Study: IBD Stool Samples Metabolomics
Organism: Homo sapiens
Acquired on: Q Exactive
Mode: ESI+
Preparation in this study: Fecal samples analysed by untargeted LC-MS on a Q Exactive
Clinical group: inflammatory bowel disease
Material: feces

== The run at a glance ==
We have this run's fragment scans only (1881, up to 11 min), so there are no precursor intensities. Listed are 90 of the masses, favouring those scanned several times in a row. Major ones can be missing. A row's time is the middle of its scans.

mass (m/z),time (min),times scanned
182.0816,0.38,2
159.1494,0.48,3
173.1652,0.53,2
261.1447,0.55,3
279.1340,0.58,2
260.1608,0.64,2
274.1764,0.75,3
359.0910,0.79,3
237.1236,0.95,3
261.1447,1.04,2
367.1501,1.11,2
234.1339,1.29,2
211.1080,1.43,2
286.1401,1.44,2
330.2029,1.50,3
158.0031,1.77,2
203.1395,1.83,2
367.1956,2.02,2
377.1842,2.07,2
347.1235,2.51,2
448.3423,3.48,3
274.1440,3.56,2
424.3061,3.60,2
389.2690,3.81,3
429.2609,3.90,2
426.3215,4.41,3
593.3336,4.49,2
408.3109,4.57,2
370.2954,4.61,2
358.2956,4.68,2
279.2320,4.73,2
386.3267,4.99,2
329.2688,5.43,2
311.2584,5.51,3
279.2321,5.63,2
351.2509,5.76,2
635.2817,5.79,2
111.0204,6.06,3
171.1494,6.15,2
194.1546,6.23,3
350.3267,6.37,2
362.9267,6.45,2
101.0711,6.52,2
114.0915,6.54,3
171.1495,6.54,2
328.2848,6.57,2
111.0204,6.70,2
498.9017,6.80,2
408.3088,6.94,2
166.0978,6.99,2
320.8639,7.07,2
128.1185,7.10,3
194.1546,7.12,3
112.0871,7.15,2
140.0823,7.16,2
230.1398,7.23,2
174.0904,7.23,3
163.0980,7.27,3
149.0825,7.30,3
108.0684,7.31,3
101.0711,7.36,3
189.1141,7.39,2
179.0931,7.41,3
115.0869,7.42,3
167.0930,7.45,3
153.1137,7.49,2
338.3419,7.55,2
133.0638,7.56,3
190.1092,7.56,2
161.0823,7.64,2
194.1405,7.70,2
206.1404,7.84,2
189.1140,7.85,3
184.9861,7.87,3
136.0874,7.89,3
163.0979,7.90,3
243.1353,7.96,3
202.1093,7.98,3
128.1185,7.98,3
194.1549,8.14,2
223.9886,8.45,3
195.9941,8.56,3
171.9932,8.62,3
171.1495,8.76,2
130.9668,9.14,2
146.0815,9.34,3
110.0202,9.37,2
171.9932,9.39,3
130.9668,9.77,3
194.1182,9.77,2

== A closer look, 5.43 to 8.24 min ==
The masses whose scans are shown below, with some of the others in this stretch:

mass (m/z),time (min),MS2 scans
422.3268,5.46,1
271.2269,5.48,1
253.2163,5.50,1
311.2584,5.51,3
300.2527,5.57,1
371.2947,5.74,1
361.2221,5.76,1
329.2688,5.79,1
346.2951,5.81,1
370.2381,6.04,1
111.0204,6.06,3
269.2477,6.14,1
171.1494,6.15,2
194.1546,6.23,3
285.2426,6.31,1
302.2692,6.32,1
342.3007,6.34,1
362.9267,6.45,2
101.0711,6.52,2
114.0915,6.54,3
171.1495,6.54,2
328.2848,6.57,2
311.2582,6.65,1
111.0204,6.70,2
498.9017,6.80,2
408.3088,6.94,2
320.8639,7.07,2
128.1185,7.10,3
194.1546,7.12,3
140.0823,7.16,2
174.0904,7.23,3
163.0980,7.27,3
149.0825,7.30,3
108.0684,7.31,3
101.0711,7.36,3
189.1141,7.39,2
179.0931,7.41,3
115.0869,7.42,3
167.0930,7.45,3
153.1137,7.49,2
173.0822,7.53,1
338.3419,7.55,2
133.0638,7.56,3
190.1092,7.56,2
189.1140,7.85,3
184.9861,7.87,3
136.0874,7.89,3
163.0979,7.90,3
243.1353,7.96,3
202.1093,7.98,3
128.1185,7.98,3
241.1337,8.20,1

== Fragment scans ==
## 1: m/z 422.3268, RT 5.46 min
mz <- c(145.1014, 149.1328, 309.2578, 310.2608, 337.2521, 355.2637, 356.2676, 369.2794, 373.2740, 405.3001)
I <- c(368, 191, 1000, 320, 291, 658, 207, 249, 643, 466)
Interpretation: methyl (3alpha)-3-hydroxy-12-oxocholan-24-oate, COC(=O)CCC(C)C1CCC2C3CCC4CC(O)CCC4(C)C3CC(=O)C12C or a close isomer (C25H40O4, [M+NH4]+). Confidence 0.91. Likely class: Steroids and steroid derivatives.
Candidates for C25H40O4 [M+NH4]+, with the chance of each: methyl (3alpha)-3-hydroxy-12-oxocholan-24-oate, COC(=O)CCC(C)C1CCC2C3CCC4CC(O)CCC4(C)C3CC(=O)C12C 0.35 | COC1CCC2(C)C(CCC3C2CC(=O)C2(C)C(C(C)CCC(=O)O)CCC32)C1 0.09 | COC(=O)CCC(C)C1CCC2C3CCC4CCCCC4(C)C3C(O)C(=O)C12C 0.03 | other 0.53
Annotated peaks: 405.3001 C25H41O4+ loss of NH3 | 373.2740 C24H37O3+ | 369.2794 C25H37O2+ loss of 2 H2O + NH3 | 355.2637 C24H35O2+ | 337.2521 C24H33O+ | 309.2578 C23H33+ | 149.1328 C11H17+ | 145.1014 C11H13+

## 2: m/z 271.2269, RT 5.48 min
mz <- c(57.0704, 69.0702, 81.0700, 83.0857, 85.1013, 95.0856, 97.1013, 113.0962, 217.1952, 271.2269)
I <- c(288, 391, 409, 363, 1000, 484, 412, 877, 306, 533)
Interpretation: Likely formula C16H30O3 ([M+H]+, ion C16H31O3+). Confidence 0.88.
Annotated peaks: 271.2269 C16H31O3+ precursor | 217.1952 C16H25+ loss of 3 H2O | 113.0962 C7H13O+ | 97.1013 C7H13+ | 95.0856 C7H11+ | 85.1013 C6H13+ | 83.0857 C6H11+ | 81.0700 C6H9+ | 69.0702 C5H9+ | 57.0704 C4H9+

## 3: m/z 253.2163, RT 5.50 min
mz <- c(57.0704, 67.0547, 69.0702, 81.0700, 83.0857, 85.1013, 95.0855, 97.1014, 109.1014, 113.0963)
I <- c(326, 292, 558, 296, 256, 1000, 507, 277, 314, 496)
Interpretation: Comes out with scan 2, and the two masses fit one molecule, C16H30O3, as [M+H]+ there and [M+H-H2O]+ here. So this ion is probably C16H29O2+.
Annotated peaks: 113.0963 C7H13O+ | 109.1014 C8H13+ | 97.1014 C7H13+ | 95.0855 C7H11+ | 85.1013 C6H13+ | 83.0857 C6H11+ | 81.0700 C6H9+ | 69.0702 C5H9+ | 67.0547 C5H7+ | 57.0704 C4H9+

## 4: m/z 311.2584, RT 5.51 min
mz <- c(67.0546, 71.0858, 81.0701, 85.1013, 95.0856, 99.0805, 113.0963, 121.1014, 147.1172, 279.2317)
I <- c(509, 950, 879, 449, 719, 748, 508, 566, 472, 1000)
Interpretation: Ion formula C19H35O3+; adduct and structure open. Confidence 1.00.
Annotated peaks: 279.2317 C18H31O2+ loss of CH4O | 147.1172 C11H15+ | 121.1014 C9H13+ | 113.0963 C7H13O+ | 99.0805 C6H11O+ | 95.0856 C7H11+ | 85.1013 C6H13+ | 81.0701 C6H9+ | 71.0858 C5H11+ | 67.0546 C5H7+

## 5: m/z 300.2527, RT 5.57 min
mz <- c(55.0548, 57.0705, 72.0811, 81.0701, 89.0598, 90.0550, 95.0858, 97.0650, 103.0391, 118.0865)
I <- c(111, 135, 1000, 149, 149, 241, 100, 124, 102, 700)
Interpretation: Likely formula C17H33NO3 ([M+H]+, ion C17H34NO3+). Confidence 0.91.
Candidates for C17H33NO3 [M+H]+, with the chance of each: 2-(dodecanoylamino)pentanoic acid, CCCCCCCCCCCC(=O)NC(CCC)C(=O)O 0.22 | Val-C12:0, CCCCCCCCCCCC(=O)NC(C(=O)O)C(C)C 0.13 | other 0.65
Annotated peaks: 118.0865 C5H12NO2+ | 103.0391 C4H7O3+ | 97.0650 C6H9O+ | 95.0858 C7H11+ | 90.0550 C3H8NO2+ | 81.0701 C6H9+ | 72.0811 C4H10N+ | 57.0705 C4H9+ | 55.0548 C4H7+

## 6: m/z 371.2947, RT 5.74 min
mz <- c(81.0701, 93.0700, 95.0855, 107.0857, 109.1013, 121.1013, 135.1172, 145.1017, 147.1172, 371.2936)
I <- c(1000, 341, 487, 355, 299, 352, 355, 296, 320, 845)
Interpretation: Ion formula C25H39O2+; adduct and structure open. Confidence 1.00. Likely class: Steroids and steroid derivatives.
Annotated peaks: 371.2936 C25H39O2+ precursor | 147.1172 C11H15+ | 145.1017 C11H13+ | 135.1172 C10H15+ | 121.1013 C9H13+ | 109.1013 C8H13+ | 107.0857 C8H11+ | 95.0855 C7H11+ | 93.0700 C7H9+ | 81.0701 C6H9+

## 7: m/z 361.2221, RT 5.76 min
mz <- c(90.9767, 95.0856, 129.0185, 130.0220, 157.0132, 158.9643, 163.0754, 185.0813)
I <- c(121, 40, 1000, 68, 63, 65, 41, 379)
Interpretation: Tentatively Tributyl citrate, CCCCOC(=O)CC(O)(CC(=O)OCCCC)C(=O)OCCCC (C18H32O7, [M+H]+). Confidence 0.57. Likely class: Carboxylic acids and derivatives.
Candidates for C18H32O7 [M+H]+, with the chance of each: Tributyl citrate, CCCCOC(=O)CC(O)(CC(=O)OCCCC)C(=O)OCCCC 0.57 | dibutyl 2-(1-butylperoxyethenyl)-2-hydroxybutanedioate, C=C(OOCCCC)C(O)(CC(=O)OCCCC)C(=O)OCCCC 0.12 | tris(2-methylpropyl) 2-hydroxypropane-1,2,3-tricarboxylate, CC(C)COC(=O)CC(O)(CC(=O)OCC(C)C)C(=O)OCC(C)C 0.04 | CCCCOC(=O)CC(O)(CC(=O)OCC(C)C)C(=O)OCC(C)C 0.04 | other 0.23
Annotated peaks: 185.0813 C9H13O4+ | 163.0754 C10H11O2+ | 157.0132 C6H5O5+ | 129.0185 C5H5O4+ | 95.0856 C7H11+

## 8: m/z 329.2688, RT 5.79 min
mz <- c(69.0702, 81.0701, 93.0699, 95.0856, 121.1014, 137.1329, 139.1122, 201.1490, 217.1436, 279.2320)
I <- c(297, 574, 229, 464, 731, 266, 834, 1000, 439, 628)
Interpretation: Likely formula C19H36O4 ([M+H]+, ion C19H37O4+). Confidence 0.85.
Annotated peaks: 279.2320 C18H31O2+ | 217.1436 C11H21O4+ | 201.1490 C11H21O3+ | 139.1122 C9H15O+ | 137.1329 C10H17+ | 121.1014 C9H13+ | 95.0856 C7H11+ | 93.0699 C7H9+ | 81.0701 C6H9+ | 69.0702 C5H9+

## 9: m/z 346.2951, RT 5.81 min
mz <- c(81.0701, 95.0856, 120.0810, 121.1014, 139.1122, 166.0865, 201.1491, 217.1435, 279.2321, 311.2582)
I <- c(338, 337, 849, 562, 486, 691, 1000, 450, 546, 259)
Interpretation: Comes out with scan 8, and the two masses fit one molecule, C19H36O4, as [M+H]+ there and [M+NH4]+ here. So this ion is probably C19H40NO4+.
Annotated peaks: 311.2582 C19H35O3+ loss of H2O + NH3 | 279.2321 C18H31O2+ | 217.1435 C11H21O4+ | 201.1491 C11H21O3+ | 139.1122 C9H15O+ | 121.1014 C9H13+ | 95.0856 C7H11+ | 81.0701 C6H9+

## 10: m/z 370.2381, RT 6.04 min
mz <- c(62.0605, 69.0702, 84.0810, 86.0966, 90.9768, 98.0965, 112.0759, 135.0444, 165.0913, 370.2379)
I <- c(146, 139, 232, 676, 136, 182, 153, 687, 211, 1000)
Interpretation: Likely formula C23H31NO3 ([M+H]+, ion C23H32NO3+). Confidence 0.85. Likely class: Benzodioxoles.
Candidates for C23H31NO3 [M+H]+, with the chance of each: O=C(C=CC=CCCCCCCc1ccc2c(c1)OCO2)N1CCCCC1 0.45 | other 0.55
Annotated peaks: 370.2379 C23H32NO3+ precursor | 165.0913 C10H13O2+ | 135.0444 C8H7O2+ | 112.0759 C6H10NO+ | 98.0965 C6H12N+ | 86.0966 C5H12N+ | 84.0810 C5H10N+ | 69.0702 C5H9+ | 62.0605 C2H8NO+

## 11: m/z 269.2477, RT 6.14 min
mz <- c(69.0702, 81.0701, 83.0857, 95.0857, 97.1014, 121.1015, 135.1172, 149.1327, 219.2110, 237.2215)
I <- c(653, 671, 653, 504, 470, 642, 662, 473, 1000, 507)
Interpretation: Ion formula C17H33O2+; adduct and structure open. Confidence 1.00.
Candidates for C17H34O3 [M+H-H2O]+, with the chance of each: methyl 7-hydroxyhexadecanoate, CCCCCCCCCC(O)CCCCCC(=O)OC 0.07 | methyl 10-hydroxyhexadecanoate, CCCCCCC(O)CCCCCCCCC(=O)OC 0.07 | methyl 8-hydroxyhexadecanoate, CCCCCCCCC(O)CCCCCCC(=O)OC 0.06 | methyl 6-hydroxyhexadecanoate, CCCCCCCCCCC(O)CCCCC(=O)OC 0.05 | methyl 9-hydroxyhexadecanoate, CCCCCCCC(O)CCCCCCCC(=O)OC 0.03 | other 0.72
Annotated peaks: 237.2215 C16H29O+ loss of CH4O | 219.2110 C16H27+ | 135.1172 C10H15+ | 121.1015 C9H13+ | 97.1014 C7H13+ | 95.0857 C7H11+ | 83.0857 C6H11+ | 81.0701 C6H9+ | 69.0702 C5H9+

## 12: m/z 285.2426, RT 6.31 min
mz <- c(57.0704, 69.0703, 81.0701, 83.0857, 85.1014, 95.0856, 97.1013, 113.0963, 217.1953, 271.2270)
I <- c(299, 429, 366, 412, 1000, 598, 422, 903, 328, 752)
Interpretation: Level 3: related to FA 18:2;O, with -C (-12.0000 Da). So [M+H]+ of C17H32O3. The formula is firmer than the structure.
Annotated peaks: 113.0963 C7H13O+ | 97.1013 C7H13+ | 95.0856 C7H11+ | 85.1014 C6H13+ | 83.0857 C6H11+ | 81.0701 C6H9+ | 69.0703 C5H9+ | 57.0704 C4H9+

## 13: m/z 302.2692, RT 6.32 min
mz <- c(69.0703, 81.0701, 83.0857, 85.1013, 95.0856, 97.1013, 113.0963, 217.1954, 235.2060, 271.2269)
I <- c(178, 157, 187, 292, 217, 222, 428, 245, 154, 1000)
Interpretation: Appears at about the same time as scan 12, and the two masses fit one molecule, C17H32O3, as [M+H]+ there and [M+NH4]+ here. So this ion is probably C17H36NO3+.
Annotated peaks: 271.2269 C16H31O3+ loss of CH5N | 235.2060 C16H27O+ | 217.1954 C16H25+ | 113.0963 C7H13O+ | 97.1013 C7H13+ | 95.0856 C7H11+ | 85.1013 C6H13+ | 83.0857 C6H11+ | 81.0701 C6H9+ | 69.0703 C5H9+

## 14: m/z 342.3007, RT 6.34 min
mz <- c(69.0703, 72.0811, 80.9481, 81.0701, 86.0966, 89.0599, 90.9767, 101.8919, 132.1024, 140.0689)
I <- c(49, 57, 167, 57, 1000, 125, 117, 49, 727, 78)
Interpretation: Formula C20H39NO3, ion [M+H]+. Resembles Leu-C14:0 (CCCCCCCCCCCCCC(=O)NC(CC(C)C)C(=O)O) but not peak for peak; possibly an isomer. Chain isomers are possible.
Annotated peaks: 132.1024 C6H14NO2+ | 86.0966 C5H12N+ | 81.0701 C6H9+

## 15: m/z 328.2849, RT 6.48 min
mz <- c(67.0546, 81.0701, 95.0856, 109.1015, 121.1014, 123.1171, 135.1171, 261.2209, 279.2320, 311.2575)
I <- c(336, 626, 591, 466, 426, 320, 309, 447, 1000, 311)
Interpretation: Ion formula C19H38NO3+; adduct and structure open. Confidence 1.00.
Annotated peaks: 311.2575 C19H35O3+ loss of NH3 | 279.2320 C18H31O2+ | 261.2209 C18H29O+ | 135.1171 C10H15+ | 123.1171 C9H15+ | 121.1014 C9H13+ | 109.1015 C8H13+ | 95.0856 C7H11+ | 81.0701 C6H9+ | 67.0546 C5H7+

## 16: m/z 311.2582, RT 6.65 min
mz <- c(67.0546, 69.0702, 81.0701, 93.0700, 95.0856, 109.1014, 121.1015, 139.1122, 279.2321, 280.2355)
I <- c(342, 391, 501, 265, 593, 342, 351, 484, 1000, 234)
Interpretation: Ion formula C19H35O3+; adduct and structure open. Confidence 1.00. Likely class: Fatty Acyls.
Annotated peaks: 279.2321 C18H31O2+ loss of CH4O | 139.1122 C9H15O+ | 121.1015 C9H13+ | 109.1014 C8H13+ | 95.0856 C7H11+ | 93.0700 C7H9+ | 81.0701 C6H9+ | 69.0702 C5H9+ | 67.0546 C5H7+

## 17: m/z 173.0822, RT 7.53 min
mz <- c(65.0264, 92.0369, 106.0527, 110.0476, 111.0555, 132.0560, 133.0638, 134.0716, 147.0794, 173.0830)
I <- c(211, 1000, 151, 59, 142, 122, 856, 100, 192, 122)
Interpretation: Ion formula C9H9N4+; adduct and structure open. Possibly formed in the source. Confidence 0.91.
Annotated peaks: 173.0830 C9H9N4+ precursor | 147.0794 C8H9N3+• | 134.0716 C7H8N3+ loss of C2HN | 133.0638 C7H7N3+• | 132.0560 C7H6N3+ loss of C2H3N | 106.0527 C6H6N2+• | 92.0369 C5H4N2+• | 65.0264 C4H3N+•

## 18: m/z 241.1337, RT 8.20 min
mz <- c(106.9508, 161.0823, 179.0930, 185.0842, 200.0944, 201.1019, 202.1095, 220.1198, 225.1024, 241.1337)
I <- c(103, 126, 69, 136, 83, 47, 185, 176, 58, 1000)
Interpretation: Tentative composition C15H17N2O+. The call may need more than this one scan. Confidence 0.54.
Annotated peaks: 241.1337 C15H17N2O+ precursor | 225.1024 C14H13N2O+ loss of CH4 | 202.1095 C12H14N2O+• | 201.1019 C12H13N2O+ loss of C3H4 | 200.0944 C12H12N2O+• | 185.0842 C12H11NO+•

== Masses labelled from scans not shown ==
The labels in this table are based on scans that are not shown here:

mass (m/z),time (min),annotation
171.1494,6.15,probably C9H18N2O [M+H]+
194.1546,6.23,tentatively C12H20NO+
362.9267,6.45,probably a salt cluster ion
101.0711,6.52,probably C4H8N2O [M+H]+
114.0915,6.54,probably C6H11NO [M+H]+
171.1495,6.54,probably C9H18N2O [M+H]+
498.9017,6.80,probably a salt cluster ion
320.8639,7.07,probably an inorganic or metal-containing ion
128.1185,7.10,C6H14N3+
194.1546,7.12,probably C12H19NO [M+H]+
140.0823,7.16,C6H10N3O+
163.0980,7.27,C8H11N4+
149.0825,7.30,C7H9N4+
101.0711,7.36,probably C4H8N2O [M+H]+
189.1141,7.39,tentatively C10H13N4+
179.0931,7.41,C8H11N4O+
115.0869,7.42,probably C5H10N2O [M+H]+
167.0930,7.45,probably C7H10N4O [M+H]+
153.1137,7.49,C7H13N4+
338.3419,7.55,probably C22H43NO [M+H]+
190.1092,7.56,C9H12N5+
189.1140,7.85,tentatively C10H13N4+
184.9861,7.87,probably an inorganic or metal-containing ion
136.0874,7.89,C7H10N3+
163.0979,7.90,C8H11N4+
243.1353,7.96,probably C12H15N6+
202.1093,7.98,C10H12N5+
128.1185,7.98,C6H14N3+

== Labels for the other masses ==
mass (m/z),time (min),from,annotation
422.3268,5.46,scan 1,"methyl (3alpha)-3-hydroxy-12-oxocholan-24-oate or an isomer, C25H40O4 [M+NH4]+"
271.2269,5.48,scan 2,probably C16H30O3 [M+H]+
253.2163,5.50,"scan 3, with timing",probably [M+H-H2O]+ of the molecule that gives 271.2269 (C16H30O3)
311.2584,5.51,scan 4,C19H35O3+
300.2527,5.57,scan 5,probably C17H33NO3 [M+H]+
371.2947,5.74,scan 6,C25H39O2+
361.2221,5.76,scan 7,"tentatively Tributyl citrate, C18H32O7 [M+H]+, usually a lab contaminant"
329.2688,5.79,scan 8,probably C19H36O4 [M+H]+
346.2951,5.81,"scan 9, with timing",probably [M+NH4]+ of the molecule that gives 329.2688 (C19H36O4)
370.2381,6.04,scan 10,probably C23H31NO3 [M+H]+
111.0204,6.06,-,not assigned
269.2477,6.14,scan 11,C17H33O2+
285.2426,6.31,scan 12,probably C17H32O3 [M+H]+
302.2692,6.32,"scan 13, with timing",probably [M+NH4]+ of the molecule that gives 285.2426 (C17H32O3)
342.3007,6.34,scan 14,"tentatively Leu-C14:0 or an isomer, C20H39NO3 [M+H]+"
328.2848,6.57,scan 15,C19H38NO3+
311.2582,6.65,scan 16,C19H35O3+
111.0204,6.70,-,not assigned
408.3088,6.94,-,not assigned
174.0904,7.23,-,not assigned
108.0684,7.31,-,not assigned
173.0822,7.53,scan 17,probably C9H9N4+
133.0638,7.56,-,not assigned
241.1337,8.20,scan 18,tentatively C15H17N2O+

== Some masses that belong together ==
- At 5.48 min, 2 masses probably come from one molecule, C16H30O3: 271.2269 [M+H]+ and 253.2163 [M+H-H2O]+.
- At 5.79 min, 2 masses probably come from one molecule, C19H36O4: 329.2688 [M+H]+ and 346.2951 [M+NH4]+.
- At 6.31 min, 2 masses probably come from one molecule, C17H32O3: 285.2426 [M+H]+ and 302.2692 [M+NH4]+.